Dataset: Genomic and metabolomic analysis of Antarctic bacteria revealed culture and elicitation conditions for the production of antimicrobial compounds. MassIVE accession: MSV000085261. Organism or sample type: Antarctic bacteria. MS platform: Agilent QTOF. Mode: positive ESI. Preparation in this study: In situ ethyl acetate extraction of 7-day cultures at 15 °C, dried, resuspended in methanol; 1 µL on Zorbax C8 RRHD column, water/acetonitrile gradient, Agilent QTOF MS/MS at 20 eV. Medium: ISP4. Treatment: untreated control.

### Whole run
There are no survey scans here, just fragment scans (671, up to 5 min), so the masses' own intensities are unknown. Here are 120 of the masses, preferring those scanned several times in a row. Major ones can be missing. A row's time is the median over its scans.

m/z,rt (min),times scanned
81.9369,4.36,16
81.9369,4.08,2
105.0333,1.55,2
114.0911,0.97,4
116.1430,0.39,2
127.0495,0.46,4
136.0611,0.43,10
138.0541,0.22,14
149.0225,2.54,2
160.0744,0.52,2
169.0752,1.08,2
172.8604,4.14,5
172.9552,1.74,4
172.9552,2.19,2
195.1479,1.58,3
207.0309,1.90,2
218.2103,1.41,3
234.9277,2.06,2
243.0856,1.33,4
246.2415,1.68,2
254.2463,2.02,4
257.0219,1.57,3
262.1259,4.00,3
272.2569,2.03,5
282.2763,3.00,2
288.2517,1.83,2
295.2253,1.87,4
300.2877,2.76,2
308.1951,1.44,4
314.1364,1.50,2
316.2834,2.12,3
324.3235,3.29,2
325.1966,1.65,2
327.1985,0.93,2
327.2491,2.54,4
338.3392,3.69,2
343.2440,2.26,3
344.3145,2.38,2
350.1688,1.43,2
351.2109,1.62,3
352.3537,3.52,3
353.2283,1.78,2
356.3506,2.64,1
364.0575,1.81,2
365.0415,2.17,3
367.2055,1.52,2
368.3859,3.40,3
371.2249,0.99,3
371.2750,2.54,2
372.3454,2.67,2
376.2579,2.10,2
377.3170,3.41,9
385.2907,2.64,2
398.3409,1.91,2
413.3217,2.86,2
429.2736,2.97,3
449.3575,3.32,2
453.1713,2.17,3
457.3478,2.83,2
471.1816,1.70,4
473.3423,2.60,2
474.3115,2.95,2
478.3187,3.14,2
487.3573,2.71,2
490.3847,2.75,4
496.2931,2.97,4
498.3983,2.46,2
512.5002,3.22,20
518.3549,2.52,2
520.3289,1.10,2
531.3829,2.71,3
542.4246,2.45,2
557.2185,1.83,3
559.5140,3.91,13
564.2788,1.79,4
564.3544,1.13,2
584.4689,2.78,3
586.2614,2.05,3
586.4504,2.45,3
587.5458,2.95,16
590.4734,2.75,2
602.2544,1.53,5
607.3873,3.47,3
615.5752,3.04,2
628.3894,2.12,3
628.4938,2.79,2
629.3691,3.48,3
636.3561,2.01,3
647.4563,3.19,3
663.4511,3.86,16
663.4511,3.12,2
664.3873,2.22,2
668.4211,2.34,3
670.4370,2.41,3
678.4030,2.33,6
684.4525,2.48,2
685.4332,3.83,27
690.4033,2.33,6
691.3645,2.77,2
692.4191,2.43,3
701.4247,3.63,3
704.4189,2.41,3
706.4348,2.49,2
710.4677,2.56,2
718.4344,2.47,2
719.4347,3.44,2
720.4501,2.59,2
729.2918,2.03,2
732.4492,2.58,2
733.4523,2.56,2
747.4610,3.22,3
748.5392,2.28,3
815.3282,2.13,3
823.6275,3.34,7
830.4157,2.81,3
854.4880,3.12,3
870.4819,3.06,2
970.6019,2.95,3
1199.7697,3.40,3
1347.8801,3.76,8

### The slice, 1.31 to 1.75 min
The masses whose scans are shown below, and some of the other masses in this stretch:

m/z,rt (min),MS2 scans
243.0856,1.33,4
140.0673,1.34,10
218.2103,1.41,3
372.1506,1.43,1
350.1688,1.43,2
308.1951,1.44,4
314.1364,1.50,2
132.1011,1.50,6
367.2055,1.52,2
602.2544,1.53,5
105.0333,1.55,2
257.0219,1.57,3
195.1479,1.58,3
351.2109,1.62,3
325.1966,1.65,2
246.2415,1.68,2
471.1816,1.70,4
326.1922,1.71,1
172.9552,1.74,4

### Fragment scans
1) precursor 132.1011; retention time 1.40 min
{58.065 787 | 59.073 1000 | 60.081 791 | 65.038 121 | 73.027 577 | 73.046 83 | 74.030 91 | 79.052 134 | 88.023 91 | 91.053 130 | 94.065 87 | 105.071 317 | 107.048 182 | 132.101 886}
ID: Ion formula C6H14NO2+; adduct and structure open. This scan alone may not settle the call.
Possible structures (probability):
- 0.17 (2-hydroxy-3-oxopropyl)-trimethylazanium, C[N+](C)(C)CC(O)C=O as [M]+
- 0.13 Beta-alanine betaine, C[N+](C)(C)CCC(=O)[O-] as [M+H]+
- 0.70 none of these
Fragment ions:
- 58.065 C3H8N+ (C3H6O2 lost)
- 60.081 C3H10N+ (C3H4O2 lost)
- 65.038 C5H5+
- 73.027 C3H5O2+ (C3H9N lost)
- 132.101 C6H14NO2+ precursor

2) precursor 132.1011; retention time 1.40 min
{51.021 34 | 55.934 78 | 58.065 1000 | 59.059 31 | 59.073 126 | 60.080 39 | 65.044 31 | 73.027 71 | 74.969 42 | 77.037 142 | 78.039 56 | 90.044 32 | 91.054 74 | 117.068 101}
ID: Ion formula C6H14NO2+; adduct and structure open. This scan alone may not settle the call.
Possible structures (probability):
- 0.17 (2-hydroxy-3-oxopropyl)-trimethylazanium, C[N+](C)(C)CC(O)C=O as [M]+
- 0.13 Beta-alanine betaine, C[N+](C)(C)CCC(=O)[O-] as [M+H]+
- 0.70 none of these
Fragment ions:
- 58.065 C3H8N+ (C3H6O2 lost)
- 73.027 C3H5O2+ (C3H9N lost)

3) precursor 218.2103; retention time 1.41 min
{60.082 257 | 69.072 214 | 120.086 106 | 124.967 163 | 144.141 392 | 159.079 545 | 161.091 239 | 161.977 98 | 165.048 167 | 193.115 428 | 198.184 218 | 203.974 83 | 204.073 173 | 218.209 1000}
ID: Ion formula probably C12H28NO2+. This scan alone may not settle the call. Much of the strong signal is not assigned to this ion.

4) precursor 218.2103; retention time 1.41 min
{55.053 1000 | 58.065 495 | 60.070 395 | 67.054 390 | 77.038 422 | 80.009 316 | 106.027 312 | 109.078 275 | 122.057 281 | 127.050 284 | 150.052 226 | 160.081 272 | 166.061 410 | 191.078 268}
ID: Ion formula probably C12H28NO2+. Much of the strong signal is not assigned to this ion.

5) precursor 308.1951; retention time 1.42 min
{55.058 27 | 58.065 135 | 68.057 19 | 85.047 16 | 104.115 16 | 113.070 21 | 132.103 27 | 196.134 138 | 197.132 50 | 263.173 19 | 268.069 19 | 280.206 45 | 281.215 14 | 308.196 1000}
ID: C16H26N3O3+; most likely C16H25N3O3 as [M+H]+. No structure assigned. This scan alone may not settle the call.
Fragment ions:
- 58.065 C3H8N+
- 113.070 C5H9N2O+
- 196.134 C11H18NO2+
- 197.132 C15H17+
- 263.173 C15H23N2O2+ (CH3NO lost)
- 308.196 C16H26N3O3+ precursor

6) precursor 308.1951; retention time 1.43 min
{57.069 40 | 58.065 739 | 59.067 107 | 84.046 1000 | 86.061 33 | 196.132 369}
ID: Ion formula probably C16H26N3O3+.
Fragment ions:
- 57.069 C4H9+
- 58.065 C3H8N+
- 84.046 C4H6NO+
- 196.132 C11H18NO2+

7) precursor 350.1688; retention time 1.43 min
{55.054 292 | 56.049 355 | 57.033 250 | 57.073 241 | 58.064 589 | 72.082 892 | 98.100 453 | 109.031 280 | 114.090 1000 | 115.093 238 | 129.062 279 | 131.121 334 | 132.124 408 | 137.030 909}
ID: Low-mass fragments fit 72.082 C4H10N+, 58.064 C3H8N+, 57.033 C3H5O+, 56.049 C3H6N+, 55.054 C4H7+.

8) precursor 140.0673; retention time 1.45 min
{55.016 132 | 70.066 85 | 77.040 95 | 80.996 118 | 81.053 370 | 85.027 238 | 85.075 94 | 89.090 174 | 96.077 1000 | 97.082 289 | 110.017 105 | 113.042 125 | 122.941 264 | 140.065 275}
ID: Ion formula C5H11NNaO2+; adduct and structure open. This scan alone may not settle the call.
Possible structures for C5H11NO2 [M+Na]+ (probability):
- 0.13 VALINE, CC(C)C(N)C(=O)O
- 0.03 Norvaline, CCCC(N)C(=O)O
- 0.84 none of these
Fragment ions:
- 70.066 C4H8N+ (CH3NaO2 lost)
- 80.996 C2H2NaO2+ (C3H9N lost)
- 96.077 C4H11NNa+ (CO2 lost)

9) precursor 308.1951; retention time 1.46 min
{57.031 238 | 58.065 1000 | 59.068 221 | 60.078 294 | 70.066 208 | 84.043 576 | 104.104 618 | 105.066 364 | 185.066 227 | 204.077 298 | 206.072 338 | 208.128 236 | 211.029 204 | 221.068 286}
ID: Ion formula probably C16H26N3O3+. This scan alone may not settle the call. Much of the strong signal is not assigned to this ion.

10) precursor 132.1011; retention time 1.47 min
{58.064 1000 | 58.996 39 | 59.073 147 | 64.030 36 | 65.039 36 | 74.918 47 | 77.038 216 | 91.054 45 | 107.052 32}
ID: C6H14NO2+; most likely C6H13NO2 as [M+H]+. No structure assigned.
Possible structures (probability):
- 0.29 Alanine betaine, CC(C(=O)[O-])[N+](C)(C)C as [M+H]+
- 0.07 (2-methoxy-2-oxoethyl)-trimethylazanium, COC(=O)C[N+](C)(C)C as [M]+
- 0.04 Beta-alanine betaine, C[N+](C)(C)CCC(=O)[O-] as [M+H]+
- 0.04 (3-hydroxy-2-oxopropyl)-trimethylazanium, C[N+](C)(C)CC(=O)CO as [M]+
- 0.56 none of these
Fragment ions:
- 58.064 C3H8N+ (C3H6O2 lost)

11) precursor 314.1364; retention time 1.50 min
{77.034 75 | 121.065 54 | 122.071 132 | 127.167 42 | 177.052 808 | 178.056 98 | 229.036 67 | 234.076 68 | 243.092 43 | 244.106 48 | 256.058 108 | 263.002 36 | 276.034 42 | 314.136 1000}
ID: Ion formula C18H20NO4+; adduct and structure open.

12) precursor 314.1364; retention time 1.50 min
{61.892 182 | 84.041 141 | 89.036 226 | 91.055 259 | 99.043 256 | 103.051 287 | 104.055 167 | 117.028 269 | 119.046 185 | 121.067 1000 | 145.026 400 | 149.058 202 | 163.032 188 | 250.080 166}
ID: Ion formula C18H20NO4+; adduct and structure open. Much of the strong signal is not assigned to this ion.

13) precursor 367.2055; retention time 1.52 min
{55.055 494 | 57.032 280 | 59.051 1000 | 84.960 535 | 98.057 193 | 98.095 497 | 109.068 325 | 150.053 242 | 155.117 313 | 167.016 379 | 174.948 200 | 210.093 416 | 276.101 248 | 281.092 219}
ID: Low-mass fragments fit 98.095 C6H12N+, 55.055 C4H7+.

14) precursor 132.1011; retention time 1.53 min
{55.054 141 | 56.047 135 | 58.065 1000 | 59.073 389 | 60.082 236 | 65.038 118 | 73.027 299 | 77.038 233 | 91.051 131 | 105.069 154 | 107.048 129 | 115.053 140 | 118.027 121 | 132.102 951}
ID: Ion formula C6H14NO2+; adduct and structure open. This scan alone may not settle the call.
Possible structures (probability):
- 0.17 (2-hydroxy-3-oxopropyl)-trimethylazanium, C[N+](C)(C)CC(O)C=O as [M]+
- 0.13 Beta-alanine betaine, C[N+](C)(C)CCC(=O)[O-] as [M+H]+
- 0.70 none of these
Fragment ions:
- 55.054 C4H7+ (C2H7NO2 lost)
- 58.065 C3H8N+ (C3H6O2 lost)
- 60.082 C3H10N+ (C3H4O2 lost)
- 65.038 C5H5+
- 73.027 C3H5O2+ (C3H9N lost)
- 132.102 C6H14NO2+ precursor

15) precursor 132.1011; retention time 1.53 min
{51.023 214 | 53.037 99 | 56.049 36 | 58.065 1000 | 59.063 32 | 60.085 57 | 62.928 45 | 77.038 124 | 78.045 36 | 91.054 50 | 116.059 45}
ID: C6H14NO2+; most likely C6H13NO2 as [M+H]+. No structure assigned.
Possible structures (probability):
- 0.28 Alanine betaine, CC(C(=O)[O-])[N+](C)(C)C as [M+H]+
- 0.07 (2-methoxy-2-oxoethyl)-trimethylazanium, COC(=O)C[N+](C)(C)C as [M]+
- 0.04 Beta-alanine betaine, C[N+](C)(C)CCC(=O)[O-] as [M+H]+
- 0.04 (3-hydroxy-2-oxopropyl)-trimethylazanium, C[N+](C)(C)CC(=O)CO as [M]+
- 0.57 none of these
Fragment ions:
- 51.023 C4H3+
- 53.037 C4H5+
- 58.065 C3H8N+ (C3H6O2 lost)

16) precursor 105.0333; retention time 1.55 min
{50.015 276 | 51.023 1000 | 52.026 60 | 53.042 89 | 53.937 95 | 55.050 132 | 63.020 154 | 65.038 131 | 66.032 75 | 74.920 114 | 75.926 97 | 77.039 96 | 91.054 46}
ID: Ion formula probably C7H5O+. This spectrum alone may not be enough to confirm it.
Possible structures for C7H4O [M+H]+ (probability):
- 0.08 bicyclo[4.1.0]hepta-1,3,5-trien-7-one, O=c1c2ccccc12
- 0.03 C#CC=CC#CC=O (in silico)
- 0.89 none of these
Fragment ions:
- 51.023 C4H3+ (C3H2O lost)
- 77.039 C6H5+ (CO lost)

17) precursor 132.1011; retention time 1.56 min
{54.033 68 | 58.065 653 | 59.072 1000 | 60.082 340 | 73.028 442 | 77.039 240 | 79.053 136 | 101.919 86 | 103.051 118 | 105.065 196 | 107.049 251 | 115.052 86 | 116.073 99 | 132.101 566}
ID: Ion formula C6H14NO2+; adduct and structure open. This scan alone may not settle the call.
Possible structures (probability):
- 0.17 (2-hydroxy-3-oxopropyl)-trimethylazanium, C[N+](C)(C)CC(O)C=O as [M]+
- 0.13 Beta-alanine betaine, C[N+](C)(C)CCC(=O)[O-] as [M+H]+
- 0.70 none of these
Fragment ions:
- 54.033 C3H4N+
- 58.065 C3H8N+ (C3H6O2 lost)
- 60.082 C3H10N+ (C3H4O2 lost)
- 73.028 C3H5O2+ (C3H9N lost)
- 79.053 C6H7+ (2 H2O + NH3 lost)
- 132.101 C6H14NO2+ precursor

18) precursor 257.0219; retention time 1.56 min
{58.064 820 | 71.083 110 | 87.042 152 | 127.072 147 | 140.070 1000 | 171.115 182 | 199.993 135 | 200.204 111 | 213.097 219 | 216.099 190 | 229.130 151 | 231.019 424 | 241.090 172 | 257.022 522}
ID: Low-mass fragments fit 87.042 C4H7O2+.

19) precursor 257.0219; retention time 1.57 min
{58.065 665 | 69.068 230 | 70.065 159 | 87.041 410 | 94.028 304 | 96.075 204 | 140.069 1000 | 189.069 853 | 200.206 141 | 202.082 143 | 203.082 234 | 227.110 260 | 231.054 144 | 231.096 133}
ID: No annotation.

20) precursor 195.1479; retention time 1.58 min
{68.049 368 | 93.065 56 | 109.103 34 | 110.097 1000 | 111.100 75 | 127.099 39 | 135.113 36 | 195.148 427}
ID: Ion formula probably C11H19N2O+.
Fragment ions:
- 68.049 C4H6N+
- 110.097 C7H12N+ (C4H7NO lost)
- 195.148 C11H19N2O+ precursor

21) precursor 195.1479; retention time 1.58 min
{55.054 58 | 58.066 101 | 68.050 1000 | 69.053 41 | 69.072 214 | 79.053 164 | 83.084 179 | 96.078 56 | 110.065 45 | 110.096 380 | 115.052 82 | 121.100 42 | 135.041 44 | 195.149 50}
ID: Ion formula probably C11H19N2O+.
Fragment ions:
- 55.054 C4H7+
- 58.066 C3H8N+
- 68.050 C4H6N+
- 79.053 C6H7+
- 83.084 C6H11+
- 110.096 C7H12N+ (C4H7NO lost)
- 121.100 C9H13+ (C2H6N2O lost)
- 195.149 C11H19N2O+ precursor

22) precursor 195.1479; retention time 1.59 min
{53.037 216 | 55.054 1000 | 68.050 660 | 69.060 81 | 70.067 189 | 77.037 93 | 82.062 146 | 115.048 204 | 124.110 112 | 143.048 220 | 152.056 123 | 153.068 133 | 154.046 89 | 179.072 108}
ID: Ion formula probably C11H19N2O+. This scan alone may not settle the call.
Fragment ions:
- 53.037 C4H5+
- 55.054 C4H7+
- 68.050 C4H6N+

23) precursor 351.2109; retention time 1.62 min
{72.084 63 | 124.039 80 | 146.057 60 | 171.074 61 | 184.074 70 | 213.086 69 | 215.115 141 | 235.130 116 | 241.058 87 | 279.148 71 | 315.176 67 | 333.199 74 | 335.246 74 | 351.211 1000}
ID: Mass differences fit H2O to 333.199.

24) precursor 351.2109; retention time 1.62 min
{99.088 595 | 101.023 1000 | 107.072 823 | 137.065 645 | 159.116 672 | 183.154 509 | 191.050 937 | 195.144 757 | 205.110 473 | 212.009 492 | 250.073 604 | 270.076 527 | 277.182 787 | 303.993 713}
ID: Unassigned.

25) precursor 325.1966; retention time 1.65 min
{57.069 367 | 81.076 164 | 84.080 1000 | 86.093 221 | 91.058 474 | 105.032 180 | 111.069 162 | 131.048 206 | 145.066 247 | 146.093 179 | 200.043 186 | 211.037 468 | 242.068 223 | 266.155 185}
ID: Low-mass fragments fit 84.080 C5H10N+, 57.069 C4H9+.

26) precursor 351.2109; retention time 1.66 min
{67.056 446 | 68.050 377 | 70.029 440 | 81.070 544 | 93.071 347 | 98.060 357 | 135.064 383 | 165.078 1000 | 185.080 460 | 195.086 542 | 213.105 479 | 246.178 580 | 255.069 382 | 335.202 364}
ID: Ion formula probably C18H32NaO5+. This spectrum alone may not be enough to confirm it. Much of the strong signal is not assigned to this ion.

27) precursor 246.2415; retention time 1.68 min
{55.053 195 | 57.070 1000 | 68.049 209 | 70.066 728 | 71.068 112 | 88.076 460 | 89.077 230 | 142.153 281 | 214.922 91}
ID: Ion formula C14H32NO2+; adduct and structure open. This scan alone may not settle the call.
Fragment ions:
- 55.053 C4H7+
- 57.070 C4H9+

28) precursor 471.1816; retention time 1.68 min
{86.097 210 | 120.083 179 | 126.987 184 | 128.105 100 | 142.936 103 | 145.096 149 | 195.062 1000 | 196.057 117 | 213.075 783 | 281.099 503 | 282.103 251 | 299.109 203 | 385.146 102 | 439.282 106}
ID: Low-mass fragments fit 145.096 C6H13N2O2+, 86.097 C5H12N+.

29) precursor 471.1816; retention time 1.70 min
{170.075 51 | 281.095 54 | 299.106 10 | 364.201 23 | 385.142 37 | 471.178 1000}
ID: Ion formula C20H32NaO11+; adduct and structure open. This scan alone may not settle the call.

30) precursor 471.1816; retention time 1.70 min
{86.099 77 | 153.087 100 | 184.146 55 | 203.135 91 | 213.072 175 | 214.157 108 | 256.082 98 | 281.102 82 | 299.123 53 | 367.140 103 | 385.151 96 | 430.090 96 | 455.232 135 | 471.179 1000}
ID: Likely CC(O)CC(=O)OC(C)CC(=O)OC(C)CC(=O)OC(C)CC(=O)OC(C)CC(=O)O (C20H32O11, [M+Na]+). Class: Carboxylic acids and derivatives. This scan alone may not settle the call.
Possible structures for C20H32O11 [M+Na]+ (probability):
- 0.73 CC(O)CC(=O)OC(C)CC(=O)OC(C)CC(=O)OC(C)CC(=O)OC(C)CC(=O)O
- 0.27 none of these
Fragment ions:
- 153.087 C7H14NaO2+
- 213.072 C8H14NaO5+
- 281.102 C14H17O6+
- 367.140 C18H23O8+
- 385.151 C18H25O9+
- 471.179 C20H32NaO11+ precursor

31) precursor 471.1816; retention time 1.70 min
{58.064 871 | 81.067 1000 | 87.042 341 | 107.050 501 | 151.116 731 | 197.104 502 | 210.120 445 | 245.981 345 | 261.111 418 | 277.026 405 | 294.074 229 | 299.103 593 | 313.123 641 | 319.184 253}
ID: Ion formula C20H32NaO11+; adduct and structure open. This scan alone may not settle the call.

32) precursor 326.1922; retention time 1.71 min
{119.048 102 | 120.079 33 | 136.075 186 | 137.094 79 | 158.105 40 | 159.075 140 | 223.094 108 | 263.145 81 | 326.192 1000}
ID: Tentative formulas, best first: C12H28N3O7+ 0.10.

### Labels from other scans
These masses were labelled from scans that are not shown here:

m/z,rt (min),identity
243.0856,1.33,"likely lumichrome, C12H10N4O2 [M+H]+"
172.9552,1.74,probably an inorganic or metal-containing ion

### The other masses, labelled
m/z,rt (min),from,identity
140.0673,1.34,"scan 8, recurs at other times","probably C5H11NNaO2+ (perhaps background, or a peak's tail)"
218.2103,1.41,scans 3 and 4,tentatively C12H28NO2+ (the spectrum may be mixed)
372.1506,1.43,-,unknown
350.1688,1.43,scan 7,unknown
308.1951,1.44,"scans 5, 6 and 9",probably C16H25N3O3 [M+H]+
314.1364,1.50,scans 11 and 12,probably C18H20NO4+
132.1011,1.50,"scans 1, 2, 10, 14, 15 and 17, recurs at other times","probably C6H13NO2 [M+H]+ (perhaps background, or a peak's tail)"
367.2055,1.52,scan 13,unknown
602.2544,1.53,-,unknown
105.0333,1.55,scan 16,tentatively C7H5O+
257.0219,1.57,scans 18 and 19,unknown
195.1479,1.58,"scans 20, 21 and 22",tentatively C11H19N2O+
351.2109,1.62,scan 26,tentatively C18H32NaO5+ (the spectrum may be mixed)
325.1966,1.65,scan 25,unknown
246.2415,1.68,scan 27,probably C14H32NO2+
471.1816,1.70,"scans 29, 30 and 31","likely CC(O)CC(=O)OC(C)CC(=O)OC(C)CC(=O)OC(C)CC(=O)OC(C)CC(=O)O, C20H32O11 [M+Na]+"
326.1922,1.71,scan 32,unknown